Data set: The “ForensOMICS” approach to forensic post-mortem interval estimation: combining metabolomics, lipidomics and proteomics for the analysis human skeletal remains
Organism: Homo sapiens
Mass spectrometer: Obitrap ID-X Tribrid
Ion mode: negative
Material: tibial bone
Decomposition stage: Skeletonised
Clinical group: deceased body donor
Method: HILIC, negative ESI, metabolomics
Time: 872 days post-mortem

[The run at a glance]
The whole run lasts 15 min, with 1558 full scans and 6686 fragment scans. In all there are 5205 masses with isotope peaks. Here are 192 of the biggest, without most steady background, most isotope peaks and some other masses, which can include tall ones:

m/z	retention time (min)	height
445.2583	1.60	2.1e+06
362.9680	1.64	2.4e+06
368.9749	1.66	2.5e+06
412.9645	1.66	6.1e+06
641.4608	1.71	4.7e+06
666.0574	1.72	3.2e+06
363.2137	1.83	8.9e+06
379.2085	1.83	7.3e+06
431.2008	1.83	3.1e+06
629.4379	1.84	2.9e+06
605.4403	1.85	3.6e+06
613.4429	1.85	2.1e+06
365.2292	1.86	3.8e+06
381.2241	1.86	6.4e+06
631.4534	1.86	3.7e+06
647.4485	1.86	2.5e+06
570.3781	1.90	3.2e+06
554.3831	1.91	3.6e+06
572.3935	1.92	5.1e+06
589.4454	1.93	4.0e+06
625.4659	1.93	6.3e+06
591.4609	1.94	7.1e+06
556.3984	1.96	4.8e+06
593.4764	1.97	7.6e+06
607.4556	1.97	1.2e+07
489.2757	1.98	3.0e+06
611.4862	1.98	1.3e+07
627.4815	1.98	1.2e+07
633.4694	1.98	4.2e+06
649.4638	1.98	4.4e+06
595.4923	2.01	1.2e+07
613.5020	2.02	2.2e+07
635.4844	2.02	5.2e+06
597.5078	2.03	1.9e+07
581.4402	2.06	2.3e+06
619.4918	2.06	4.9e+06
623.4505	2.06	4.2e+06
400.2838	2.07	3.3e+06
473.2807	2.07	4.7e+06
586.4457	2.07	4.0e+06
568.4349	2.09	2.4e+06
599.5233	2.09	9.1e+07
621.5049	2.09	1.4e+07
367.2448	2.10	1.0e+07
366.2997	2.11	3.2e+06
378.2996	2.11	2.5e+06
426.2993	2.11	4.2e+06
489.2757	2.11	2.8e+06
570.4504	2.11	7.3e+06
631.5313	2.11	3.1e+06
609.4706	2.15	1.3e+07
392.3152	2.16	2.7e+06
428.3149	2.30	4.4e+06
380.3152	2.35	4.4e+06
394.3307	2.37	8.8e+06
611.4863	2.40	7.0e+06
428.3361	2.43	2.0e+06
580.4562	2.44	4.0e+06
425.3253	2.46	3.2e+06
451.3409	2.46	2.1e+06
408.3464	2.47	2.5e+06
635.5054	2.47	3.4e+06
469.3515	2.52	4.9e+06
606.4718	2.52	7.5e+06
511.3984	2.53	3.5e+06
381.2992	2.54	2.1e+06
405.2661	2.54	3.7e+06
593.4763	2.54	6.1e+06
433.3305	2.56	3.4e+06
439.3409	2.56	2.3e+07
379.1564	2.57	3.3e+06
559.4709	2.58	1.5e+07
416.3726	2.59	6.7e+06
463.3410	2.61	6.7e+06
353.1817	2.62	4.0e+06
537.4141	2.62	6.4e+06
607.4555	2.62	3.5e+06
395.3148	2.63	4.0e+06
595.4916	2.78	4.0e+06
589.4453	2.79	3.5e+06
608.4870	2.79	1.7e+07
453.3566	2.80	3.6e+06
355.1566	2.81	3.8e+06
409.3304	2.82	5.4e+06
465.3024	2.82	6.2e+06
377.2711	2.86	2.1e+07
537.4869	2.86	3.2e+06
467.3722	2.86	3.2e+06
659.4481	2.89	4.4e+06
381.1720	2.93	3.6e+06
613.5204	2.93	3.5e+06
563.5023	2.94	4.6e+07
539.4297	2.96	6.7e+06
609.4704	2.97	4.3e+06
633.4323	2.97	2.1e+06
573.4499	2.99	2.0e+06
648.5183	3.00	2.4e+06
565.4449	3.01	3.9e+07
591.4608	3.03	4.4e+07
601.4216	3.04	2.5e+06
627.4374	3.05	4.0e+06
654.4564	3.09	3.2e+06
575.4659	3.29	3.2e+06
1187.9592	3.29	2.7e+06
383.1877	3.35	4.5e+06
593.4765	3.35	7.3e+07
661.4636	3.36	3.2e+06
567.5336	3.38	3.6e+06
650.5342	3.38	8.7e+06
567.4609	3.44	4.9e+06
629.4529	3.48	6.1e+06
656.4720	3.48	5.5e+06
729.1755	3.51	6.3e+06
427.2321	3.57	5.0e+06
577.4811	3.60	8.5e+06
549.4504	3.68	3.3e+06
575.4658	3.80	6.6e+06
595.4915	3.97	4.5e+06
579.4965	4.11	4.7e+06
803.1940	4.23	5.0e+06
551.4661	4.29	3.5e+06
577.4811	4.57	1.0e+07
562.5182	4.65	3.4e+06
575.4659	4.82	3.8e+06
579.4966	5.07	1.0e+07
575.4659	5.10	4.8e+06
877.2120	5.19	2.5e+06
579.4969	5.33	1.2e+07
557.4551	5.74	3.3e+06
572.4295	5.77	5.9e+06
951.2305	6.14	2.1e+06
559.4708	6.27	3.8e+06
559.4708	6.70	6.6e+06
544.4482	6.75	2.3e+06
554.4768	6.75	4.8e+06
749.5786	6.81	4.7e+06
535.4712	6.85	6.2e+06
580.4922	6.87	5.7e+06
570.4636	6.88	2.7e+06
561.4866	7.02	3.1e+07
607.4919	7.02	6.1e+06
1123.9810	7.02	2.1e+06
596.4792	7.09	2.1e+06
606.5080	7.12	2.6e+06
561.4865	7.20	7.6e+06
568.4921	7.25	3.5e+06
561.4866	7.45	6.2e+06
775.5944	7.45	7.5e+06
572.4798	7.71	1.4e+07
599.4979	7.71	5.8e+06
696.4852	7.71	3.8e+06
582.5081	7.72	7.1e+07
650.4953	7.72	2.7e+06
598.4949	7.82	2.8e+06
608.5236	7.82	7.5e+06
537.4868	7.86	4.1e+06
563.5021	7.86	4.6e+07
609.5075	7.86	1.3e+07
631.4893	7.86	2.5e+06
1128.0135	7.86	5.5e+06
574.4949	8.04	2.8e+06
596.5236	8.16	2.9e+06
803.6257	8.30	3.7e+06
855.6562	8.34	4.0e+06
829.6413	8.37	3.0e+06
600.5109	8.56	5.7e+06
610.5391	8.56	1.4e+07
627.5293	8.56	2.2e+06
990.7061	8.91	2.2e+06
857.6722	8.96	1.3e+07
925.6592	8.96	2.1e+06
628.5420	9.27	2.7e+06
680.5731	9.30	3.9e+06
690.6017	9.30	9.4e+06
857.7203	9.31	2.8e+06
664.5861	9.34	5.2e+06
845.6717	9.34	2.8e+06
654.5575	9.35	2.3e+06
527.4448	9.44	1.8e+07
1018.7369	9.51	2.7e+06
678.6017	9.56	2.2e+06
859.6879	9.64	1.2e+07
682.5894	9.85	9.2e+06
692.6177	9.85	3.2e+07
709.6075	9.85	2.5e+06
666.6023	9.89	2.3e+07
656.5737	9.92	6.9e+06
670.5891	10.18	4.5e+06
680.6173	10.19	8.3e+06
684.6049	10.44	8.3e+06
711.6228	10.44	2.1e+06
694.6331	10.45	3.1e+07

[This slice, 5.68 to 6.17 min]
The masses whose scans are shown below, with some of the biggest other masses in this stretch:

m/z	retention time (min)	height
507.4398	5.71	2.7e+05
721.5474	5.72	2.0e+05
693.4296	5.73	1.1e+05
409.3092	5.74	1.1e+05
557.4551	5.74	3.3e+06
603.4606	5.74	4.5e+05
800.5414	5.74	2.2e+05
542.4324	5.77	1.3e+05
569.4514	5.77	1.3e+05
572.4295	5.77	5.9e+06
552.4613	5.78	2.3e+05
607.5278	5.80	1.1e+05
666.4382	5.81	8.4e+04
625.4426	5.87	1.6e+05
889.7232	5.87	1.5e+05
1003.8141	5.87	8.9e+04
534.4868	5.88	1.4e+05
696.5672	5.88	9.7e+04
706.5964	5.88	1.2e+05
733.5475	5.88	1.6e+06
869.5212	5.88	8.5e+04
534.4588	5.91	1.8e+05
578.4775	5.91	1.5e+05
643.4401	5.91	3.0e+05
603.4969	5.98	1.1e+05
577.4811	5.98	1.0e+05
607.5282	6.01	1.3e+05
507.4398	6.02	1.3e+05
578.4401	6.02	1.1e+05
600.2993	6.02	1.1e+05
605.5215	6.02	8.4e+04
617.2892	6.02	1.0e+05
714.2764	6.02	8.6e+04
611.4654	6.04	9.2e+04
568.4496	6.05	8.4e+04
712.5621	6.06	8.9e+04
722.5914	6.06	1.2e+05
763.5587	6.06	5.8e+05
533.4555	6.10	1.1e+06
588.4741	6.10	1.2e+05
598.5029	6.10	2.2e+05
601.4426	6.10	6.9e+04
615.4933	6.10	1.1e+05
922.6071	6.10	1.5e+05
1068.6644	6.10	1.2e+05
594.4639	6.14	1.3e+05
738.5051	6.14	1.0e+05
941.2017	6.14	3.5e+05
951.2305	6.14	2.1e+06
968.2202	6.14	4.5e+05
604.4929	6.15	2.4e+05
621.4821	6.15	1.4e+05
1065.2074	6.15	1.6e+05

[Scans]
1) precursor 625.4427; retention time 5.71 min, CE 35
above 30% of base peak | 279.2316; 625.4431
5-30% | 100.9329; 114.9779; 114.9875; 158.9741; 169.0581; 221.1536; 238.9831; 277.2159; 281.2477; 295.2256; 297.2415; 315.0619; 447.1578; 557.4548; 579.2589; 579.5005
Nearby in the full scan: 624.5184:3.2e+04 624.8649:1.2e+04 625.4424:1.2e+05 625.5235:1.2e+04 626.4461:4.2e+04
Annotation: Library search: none. Tentative formulas, best first: C34H61N2O8-, score 0.48.

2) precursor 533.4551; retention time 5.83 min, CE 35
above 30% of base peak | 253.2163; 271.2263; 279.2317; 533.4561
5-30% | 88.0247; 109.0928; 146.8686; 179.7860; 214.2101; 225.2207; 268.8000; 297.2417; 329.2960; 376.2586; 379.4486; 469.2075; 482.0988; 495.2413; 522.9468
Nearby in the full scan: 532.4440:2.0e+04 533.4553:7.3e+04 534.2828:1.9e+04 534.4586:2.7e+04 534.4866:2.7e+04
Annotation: C34H61O4-; most likely C34H62O4 as [M-H]-. No structure assigned.
Annotated peaks:
  533.4561 C34H61O4- precursor
  297.2417 C18H33O3-
  279.2317 C18H31O2-
  271.2263 C16H31O3-
  253.2163 C16H29O2-
  225.2207 C15H29O-
Chance of each structure for C34H62O4 [M-H]-:
  6-[(9Z,12Z)-octadeca-9,12-dienoyl]oxyhexadecanoic acid, CCCCCC=CCC=CCCCCCCCC(=O)OC(CCCCCCCCCC)CCCCC(=O)O, p=12%
  15-[(9Z,12Z)-octadeca-9,12-dienoyl]oxyhexadecanoic acid, CCCCCC=CCC=CCCCCCCCC(=O)OC(C)CCCCCCCCCCCCCC(=O)O, p=11%
  11-[(9Z,12Z)-octadeca-9,12-dienoyl]oxyhexadecanoic acid, CCCCCC=CCC=CCCCCCCCC(=O)OC(CCCCC)CCCCCCCCCC(=O)O, p=7%
  3-[(9Z,12Z)-octadeca-9,12-dienoyl]oxyhexadecanoic acid, CCCCCC=CCC=CCCCCCCCC(=O)OC(CCCCCCCCCCCCC)CC(=O)O, p=7%
  10-[(9Z,12Z)-octadeca-9,12-dienoyl]oxyhexadecanoic acid, CCCCCC=CCC=CCCCCCCCC(=O)OC(CCCCCC)CCCCCCCCC(=O)O, p=7%
  not listed, p=56%

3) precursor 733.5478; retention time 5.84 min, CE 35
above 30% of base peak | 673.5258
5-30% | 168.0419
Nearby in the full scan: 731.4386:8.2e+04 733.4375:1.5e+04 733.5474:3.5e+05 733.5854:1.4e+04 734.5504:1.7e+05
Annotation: Probably PE-Cer 35:1;O2, C37H75N2O6P, as [M+CH3COO]-.
Annotated peaks:
  673.5258 C37H74N2O6P- loss of C2H4O2
  168.0419 C4H11NO4P-

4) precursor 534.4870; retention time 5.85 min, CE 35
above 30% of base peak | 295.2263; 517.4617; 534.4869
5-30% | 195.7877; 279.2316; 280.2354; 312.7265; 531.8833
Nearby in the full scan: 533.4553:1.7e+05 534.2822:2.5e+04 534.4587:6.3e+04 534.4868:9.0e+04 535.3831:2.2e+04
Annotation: Tentative composition C34H64NO3-. A better scan would help confirm this.
Annotated peaks:
  534.4869 C34H64NO3- precursor
  517.4617 C34H61O3- loss of NH3
  295.2263 C18H31O3-
  279.2316 C18H31O2-

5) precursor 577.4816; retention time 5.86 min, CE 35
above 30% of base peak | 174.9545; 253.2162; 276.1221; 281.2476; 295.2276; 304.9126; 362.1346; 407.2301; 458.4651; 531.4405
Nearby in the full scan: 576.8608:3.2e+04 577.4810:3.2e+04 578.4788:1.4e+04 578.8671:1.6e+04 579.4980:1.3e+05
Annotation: Tentative composition C36H65O5-.
Annotated peaks:
  531.4405 C34H59O4- loss of C2H6O
  295.2276 C18H31O3-
  281.2476 C18H33O2-
  253.2162 C16H29O2-

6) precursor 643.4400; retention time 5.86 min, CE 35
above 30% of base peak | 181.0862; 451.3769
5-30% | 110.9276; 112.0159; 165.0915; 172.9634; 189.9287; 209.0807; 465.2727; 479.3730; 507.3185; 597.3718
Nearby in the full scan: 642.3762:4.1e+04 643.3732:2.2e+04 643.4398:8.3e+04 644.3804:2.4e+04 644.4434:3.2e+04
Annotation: Tentative composition C35H63O10-.
Annotated peaks:
  507.3185 C25H47O10-
  479.3730 C29H51O5-
  465.2727 C22H41O10-
  451.3769 C28H51O4-
  209.0807 C11H13O4-
  181.0862 C10H13O3-
  165.0915 C10H13O2-

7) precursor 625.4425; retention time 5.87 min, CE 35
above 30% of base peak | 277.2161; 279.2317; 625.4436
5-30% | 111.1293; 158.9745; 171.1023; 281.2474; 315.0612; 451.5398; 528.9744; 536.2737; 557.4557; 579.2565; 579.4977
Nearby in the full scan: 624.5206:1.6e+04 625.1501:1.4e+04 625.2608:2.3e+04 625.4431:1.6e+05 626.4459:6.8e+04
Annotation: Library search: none. Tentative formulas, best first: C34H61N2O8-, score 0.12.

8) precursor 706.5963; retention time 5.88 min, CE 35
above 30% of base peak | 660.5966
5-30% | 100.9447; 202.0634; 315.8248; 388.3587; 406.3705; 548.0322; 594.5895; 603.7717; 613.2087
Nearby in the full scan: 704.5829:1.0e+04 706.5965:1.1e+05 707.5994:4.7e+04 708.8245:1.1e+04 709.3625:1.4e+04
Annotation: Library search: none. Tentative formulas, best first: C43H80NO6-, score 0.45.

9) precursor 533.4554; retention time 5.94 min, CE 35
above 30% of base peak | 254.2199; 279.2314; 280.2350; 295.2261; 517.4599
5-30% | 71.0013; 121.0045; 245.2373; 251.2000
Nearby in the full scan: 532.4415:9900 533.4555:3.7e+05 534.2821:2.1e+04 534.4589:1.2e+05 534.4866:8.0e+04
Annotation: Likely FAHFA 18:2/16:0, CCCCCC=CCC=CCCCCCCCC(=O)OC(CCCCCCCC)CCCCCCC(=O)O or a close isomer (C34H62O4, [M-H]-).

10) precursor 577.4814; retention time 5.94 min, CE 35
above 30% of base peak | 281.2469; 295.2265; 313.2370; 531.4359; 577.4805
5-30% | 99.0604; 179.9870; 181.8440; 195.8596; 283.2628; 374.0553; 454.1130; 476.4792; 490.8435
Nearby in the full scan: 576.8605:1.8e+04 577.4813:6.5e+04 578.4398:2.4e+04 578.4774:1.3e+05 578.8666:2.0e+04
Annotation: Tentative composition C36H65O5-.
Annotated peaks:
  577.4805 C36H65O5- precursor
  531.4359 C34H59O4- loss of C2H6O
  313.2370 C18H33O4-
  295.2265 C18H31O3-
  283.2628 C18H35O2-
  281.2469 C18H33O2-

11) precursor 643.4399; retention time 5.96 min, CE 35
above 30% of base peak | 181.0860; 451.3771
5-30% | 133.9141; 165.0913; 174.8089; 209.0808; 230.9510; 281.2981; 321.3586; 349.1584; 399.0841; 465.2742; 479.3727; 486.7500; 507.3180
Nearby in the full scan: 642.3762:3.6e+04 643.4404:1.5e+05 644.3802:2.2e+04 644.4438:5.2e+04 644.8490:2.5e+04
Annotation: Tentative composition C35H63O10-.
Annotated peaks:
  507.3180 C25H47O10-
  479.3727 C29H51O5-
  451.3771 C28H51O4-
  209.0808 C11H13O4-
  181.0860 C10H13O3-
  165.0913 C10H13O2-

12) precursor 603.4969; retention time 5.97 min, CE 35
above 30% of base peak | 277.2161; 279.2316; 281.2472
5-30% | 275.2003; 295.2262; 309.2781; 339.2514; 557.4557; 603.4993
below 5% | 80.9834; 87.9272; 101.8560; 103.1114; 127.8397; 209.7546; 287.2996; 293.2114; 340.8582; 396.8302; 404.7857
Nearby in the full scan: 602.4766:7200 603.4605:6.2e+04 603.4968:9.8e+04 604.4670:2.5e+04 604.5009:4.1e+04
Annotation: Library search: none. Tentative formulas, best first: C38H67O5-, score 0.72. The first would be C38H68O5 as [M-H]-. If C38H67O5-: assigned ions: 557.4557 C36H61O4-, 339.2514 C20H35O4-, 309.2781 C20H37O2-, 295.2262 C18H31O3-, 293.2114 C18H29O3-, 281.2472 C18H33O2-, 279.2316 C18H31O2-, 277.2161 C18H29O2-, 275.2003 C18H27O2-. Losses from the precursor: C2H6O to 557.4557.

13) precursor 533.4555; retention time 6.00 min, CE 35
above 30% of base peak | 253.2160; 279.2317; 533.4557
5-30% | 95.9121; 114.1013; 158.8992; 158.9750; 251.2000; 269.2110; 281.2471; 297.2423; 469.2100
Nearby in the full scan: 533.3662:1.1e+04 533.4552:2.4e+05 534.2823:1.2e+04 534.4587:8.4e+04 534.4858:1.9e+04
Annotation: C34H61O4-; most likely C34H62O4 as [M-H]-. No structure assigned.
Annotated peaks:
  533.4557 C34H61O4- precursor
  297.2423 C18H33O3-
  281.2471 C18H33O2-
  279.2317 C18H31O2-
  269.2110 C16H29O3-
  253.2160 C16H29O2-
  251.2000 C16H27O2-
Chance of each structure for C34H62O4 [M-H]-:
  CCCCCCC=CCCCCCCCC(=O)OC(CC=CCCCCCCCC(=O)O)CCCCCC, p=12%
  6-[(9Z,12Z)-octadeca-9,12-dienoyl]oxyhexadecanoic acid, CCCCCC=CCC=CCCCCCCCC(=O)OC(CCCCCCCCCC)CCCCC(=O)O, p=6%
  9-[(9Z,12Z)-octadeca-9,12-dienoyl]oxyhexadecanoic acid, CCCCCC=CCC=CCCCCCCCC(=O)OC(CCCCCCC)CCCCCCCC(=O)O, p=6%
  12-[(9Z,12Z)-octadeca-9,12-dienoyl]oxyhexadecanoic acid, CCCCCC=CCC=CCCCCCCCC(=O)OC(CCCC)CCCCCCCCCCC(=O)O, p=4%
  5-[(9Z,12Z)-octadeca-9,12-dienoyl]oxyhexadecanoic acid, CCCCCC=CCC=CCCCCCCCC(=O)OC(CCCCCCCCCCC)CCCC(=O)O, p=4%
  not listed, p=68%

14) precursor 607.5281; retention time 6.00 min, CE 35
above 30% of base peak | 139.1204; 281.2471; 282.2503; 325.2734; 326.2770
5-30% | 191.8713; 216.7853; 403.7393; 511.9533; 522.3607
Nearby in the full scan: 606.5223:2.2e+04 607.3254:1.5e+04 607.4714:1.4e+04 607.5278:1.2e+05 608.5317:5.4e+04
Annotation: Tentative composition C38H71O5-. Some main peaks are unassigned, so the spectrum may be mixed.

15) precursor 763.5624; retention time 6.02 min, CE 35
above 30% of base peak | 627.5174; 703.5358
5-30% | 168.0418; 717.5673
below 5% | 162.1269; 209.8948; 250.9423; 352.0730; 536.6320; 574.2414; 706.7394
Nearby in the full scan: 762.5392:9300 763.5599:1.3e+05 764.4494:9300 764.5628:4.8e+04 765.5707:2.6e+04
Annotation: Probably SM 34:1;O3, C39H79N2O7P, as [M+HCOO]-. A better scan would help confirm this.
Annotated peaks:
  703.5358 C38H76N2O7P- loss of C2H4O2
  168.0418 C4H11NO4P-

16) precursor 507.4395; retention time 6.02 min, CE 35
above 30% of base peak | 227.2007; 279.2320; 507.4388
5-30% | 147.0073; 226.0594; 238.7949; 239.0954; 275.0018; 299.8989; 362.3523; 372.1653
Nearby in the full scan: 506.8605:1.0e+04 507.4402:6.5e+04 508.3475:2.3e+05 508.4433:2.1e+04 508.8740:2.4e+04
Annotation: Composition C32H59O4-; not identified further. A better scan would help confirm this.

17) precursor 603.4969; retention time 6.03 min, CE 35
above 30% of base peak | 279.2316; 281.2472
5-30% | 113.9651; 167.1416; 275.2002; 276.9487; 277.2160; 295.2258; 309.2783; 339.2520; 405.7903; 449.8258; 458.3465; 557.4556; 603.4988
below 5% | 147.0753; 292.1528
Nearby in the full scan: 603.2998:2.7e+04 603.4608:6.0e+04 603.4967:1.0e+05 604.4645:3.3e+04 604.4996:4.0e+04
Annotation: C36H68NaO5-; most likely C36H70O5 as [M+Na-2H]-. No structure assigned. This ion alone may not settle the call.
Annotated peaks:
  603.4988 C36H68NaO5- precursor
  557.4556 C34H62NaO4- loss of C2H6O
  167.1416 C9H20NaO-

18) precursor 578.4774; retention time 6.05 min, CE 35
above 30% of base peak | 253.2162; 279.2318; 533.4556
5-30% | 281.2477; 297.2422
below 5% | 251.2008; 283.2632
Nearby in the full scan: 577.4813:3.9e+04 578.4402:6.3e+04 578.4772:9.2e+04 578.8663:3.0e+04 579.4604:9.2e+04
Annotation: Tentative composition C35H64NO5-. A better scan would help confirm this. The spectrum may be mixed.
Annotated peaks:
  533.4556 C34H61O4- loss of CH3NO
  297.2422 C18H33O3-
  281.2477 C18H33O2-
  279.2318 C18H31O2-
  253.2162 C16H29O2-

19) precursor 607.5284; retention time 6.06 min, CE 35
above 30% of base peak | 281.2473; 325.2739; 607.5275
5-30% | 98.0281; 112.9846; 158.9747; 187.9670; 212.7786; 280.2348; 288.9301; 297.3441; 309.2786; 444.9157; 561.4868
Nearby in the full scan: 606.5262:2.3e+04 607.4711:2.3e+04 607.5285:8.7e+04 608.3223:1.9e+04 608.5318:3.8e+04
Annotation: Tentative composition C38H71O5-.
Annotated peaks:
  607.5275 C38H71O5- precursor
  561.4868 C36H65O4- loss of C2H6O
  325.2739 C20H37O3-
  309.2786 C20H37O2-
  281.2473 C18H33O2-

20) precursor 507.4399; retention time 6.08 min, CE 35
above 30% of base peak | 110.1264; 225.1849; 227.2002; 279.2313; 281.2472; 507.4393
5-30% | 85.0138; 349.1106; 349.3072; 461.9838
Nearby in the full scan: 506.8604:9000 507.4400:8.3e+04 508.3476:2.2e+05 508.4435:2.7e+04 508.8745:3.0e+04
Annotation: Tentative composition C32H59O4-.
Annotated peaks:
  507.4393 C32H59O4- precursor
  349.3072 C23H41O2-
  281.2472 C18H33O2-
  279.2313 C18H31O2-
  227.2002 C14H27O2-
  225.1849 C14H25O2-
Chance of each structure for C32H60O4 [M-H]-:
  4-[(Z)-octadec-9-enoyl]oxytetradecanoic acid, CCCCCCCCC=CCCCCCCCC(=O)OC(CCCCCCCCCC)CCC(=O)O, p=16%
  8-[(Z)-octadec-9-enoyl]oxytetradecanoic acid, CCCCCCCCC=CCCCCCCCC(=O)OC(CCCCCC)CCCCCCC(=O)O, p=9%
  7-[(Z)-octadec-9-enoyl]oxytetradecanoic acid, CCCCCCCCC=CCCCCCCCC(=O)OC(CCCCCCC)CCCCCC(=O)O, p=7%
  9-[(Z)-octadec-9-enoyl]oxytetradecanoic acid, CCCCCCCCC=CCCCCCCCC(=O)OC(CCCCC)CCCCCCCC(=O)O, p=7%
  5-[(Z)-octadec-9-enoyl]oxytetradecanoic acid, CCCCCCCCC=CCCCCCCCC(=O)OC(CCCCCCCCC)CCCC(=O)O, p=7%
  not listed, p=54%

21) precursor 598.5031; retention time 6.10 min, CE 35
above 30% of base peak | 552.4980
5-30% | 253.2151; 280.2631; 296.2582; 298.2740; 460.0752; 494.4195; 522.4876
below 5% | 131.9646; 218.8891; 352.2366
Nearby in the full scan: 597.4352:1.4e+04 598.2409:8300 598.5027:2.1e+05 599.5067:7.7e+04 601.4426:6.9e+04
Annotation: Composition C35H68NO6-; not identified further.
Annotated peaks:
  552.4980 C34H66NO4- loss of CH2O2
  522.4876 C33H64NO3- loss of C2H4O3
  494.4195 C30H56NO4-
  298.2740 C18H36NO2-
  296.2582 C18H34NO2-
  280.2631 C18H34NO-
  253.2151 C16H29O2-

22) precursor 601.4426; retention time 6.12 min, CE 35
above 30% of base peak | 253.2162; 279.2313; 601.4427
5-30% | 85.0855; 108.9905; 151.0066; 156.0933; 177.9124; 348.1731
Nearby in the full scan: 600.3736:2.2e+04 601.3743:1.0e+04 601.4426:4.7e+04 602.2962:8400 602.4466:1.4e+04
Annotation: Comes out with scan 9, and the two masses fit one molecule, C34H62O4, as [M-H]- there and [M-H+HCOONa]- here. So this ion is probably C35H62NaO6-.
Annotated peaks:
  601.4427 C35H62NaO6- precursor
  108.9905 C3H2NaO3-

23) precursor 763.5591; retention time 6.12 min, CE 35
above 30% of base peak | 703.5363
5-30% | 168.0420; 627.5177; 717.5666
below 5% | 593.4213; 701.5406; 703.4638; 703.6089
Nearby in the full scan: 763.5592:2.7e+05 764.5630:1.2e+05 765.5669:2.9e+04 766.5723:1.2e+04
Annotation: Probably SM 34:1;O3, C39H79N2O7P, as [M+HCOO]-. A better scan would help confirm this.
Annotated peaks:
  703.5363 C38H76N2O7P- loss of C2H4O2
  168.0420 C4H11NO4P-

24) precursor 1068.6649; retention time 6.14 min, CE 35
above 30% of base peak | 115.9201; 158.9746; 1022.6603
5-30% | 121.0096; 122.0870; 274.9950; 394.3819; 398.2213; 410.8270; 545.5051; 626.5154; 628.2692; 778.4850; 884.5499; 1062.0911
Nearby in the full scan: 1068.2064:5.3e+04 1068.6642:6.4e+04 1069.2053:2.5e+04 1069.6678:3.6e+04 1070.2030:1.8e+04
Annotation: Tentative composition C53H98NO20-. A better scan would help confirm this. The spectrum may be mixed.
Annotated peaks:
  1022.6603 C52H96NO18- loss of CH2O2
  884.5499 C43H82NO17-
  778.4850 C35H72NO17-
  628.2692 C22H46NO19-

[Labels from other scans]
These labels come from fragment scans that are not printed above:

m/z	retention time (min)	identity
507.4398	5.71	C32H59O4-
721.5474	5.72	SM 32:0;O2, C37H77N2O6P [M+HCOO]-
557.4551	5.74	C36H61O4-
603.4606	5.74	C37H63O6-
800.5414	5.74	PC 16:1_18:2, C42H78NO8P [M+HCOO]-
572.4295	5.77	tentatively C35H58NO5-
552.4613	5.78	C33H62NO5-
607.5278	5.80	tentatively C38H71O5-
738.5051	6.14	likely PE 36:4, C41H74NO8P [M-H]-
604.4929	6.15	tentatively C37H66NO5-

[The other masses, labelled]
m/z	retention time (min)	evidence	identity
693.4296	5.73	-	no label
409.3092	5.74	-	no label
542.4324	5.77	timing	probably [M+Cl]- of the molecule that gives 552.4613 (C32H61NO3)
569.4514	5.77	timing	probably [M+NO3]- of the molecule that gives 552.4613 (C32H61NO3)
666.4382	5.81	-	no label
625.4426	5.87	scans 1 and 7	no label
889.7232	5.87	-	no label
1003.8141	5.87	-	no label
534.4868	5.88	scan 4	tentatively C34H64NO3-
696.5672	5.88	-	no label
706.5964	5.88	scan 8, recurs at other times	no label (perhaps background, or a peak's tail)
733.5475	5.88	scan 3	likely PE-Cer 35:1;O2, C37H75N2O6P [M+CH3COO]-
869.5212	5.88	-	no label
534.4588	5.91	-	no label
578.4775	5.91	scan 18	tentatively C35H64NO5- (the spectrum may be mixed)
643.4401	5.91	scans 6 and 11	tentatively C35H63O10-
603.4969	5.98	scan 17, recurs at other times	probably C36H70O5 [M+Na-2H]- (perhaps background, or a peak's tail)
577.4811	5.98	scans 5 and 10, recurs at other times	tentatively C36H65O5- (perhaps background, or a peak's tail)
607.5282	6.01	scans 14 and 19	tentatively C38H71O5- (the spectrum may be mixed)
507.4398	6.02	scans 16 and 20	probably C32H59O4-
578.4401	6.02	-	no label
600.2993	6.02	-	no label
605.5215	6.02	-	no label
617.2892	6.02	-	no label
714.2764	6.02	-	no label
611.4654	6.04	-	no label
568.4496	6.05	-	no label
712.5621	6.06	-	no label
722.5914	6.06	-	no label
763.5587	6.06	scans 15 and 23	likely SM 34:1;O3, C39H79N2O7P [M+HCOO]-
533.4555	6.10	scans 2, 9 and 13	likely FAHFA 18:2/16:0 or an isomer, C34H62O4 [M-H]-
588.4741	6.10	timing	probably [M+Cl]- of the molecule that gives 598.5029 (C34H67NO4)
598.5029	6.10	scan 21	C35H68NO6-, which with 588.4741 and 615.4933 fits [M+HCOO]- of C34H67NO4
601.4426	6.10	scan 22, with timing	probably [M-H+HCOONa]- of the molecule that gives 533.4555 (likely FAHFA 18:2/16:0 or an isomer)
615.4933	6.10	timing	probably [M+NO3]- of the molecule that gives 598.5029 (C34H67NO4)
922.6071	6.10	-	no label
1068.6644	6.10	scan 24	tentatively C53H98NO20- (the spectrum may be mixed)
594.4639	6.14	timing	probably [M+Cl]- of the molecule that gives 604.4929 (tentatively C36H65NO3)
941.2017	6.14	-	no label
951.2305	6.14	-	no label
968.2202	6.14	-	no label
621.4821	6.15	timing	probably [M+NO3]- of the molecule that gives 604.4929 (tentatively C36H65NO3)
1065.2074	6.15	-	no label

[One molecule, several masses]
- At 5.78 min, 3 masses probably come from one molecule, C32H61NO3: 552.4613 [M+HCOO]-, 542.4324 [M+Cl]- and 569.4514 [M+NO3]-.
- At 6.10 min, 2 masses probably come from one molecule, likely FAHFA 18:2/16:0 or an isomer (C34H62O4): 533.4555 [M-H]- and 601.4426 [M-H+HCOONa]-.
- At 6.10 min, 3 masses probably come from one molecule, C34H67NO4: 598.5029 [M+HCOO]-, 588.4741 [M+Cl]- and 615.4933 [M+NO3]-.
- At 6.15 min, 3 masses probably come from one molecule, C36H65NO3: 604.4929 [M+HCOO]-, 594.4639 [M+Cl]- and 621.4821 [M+NO3]-.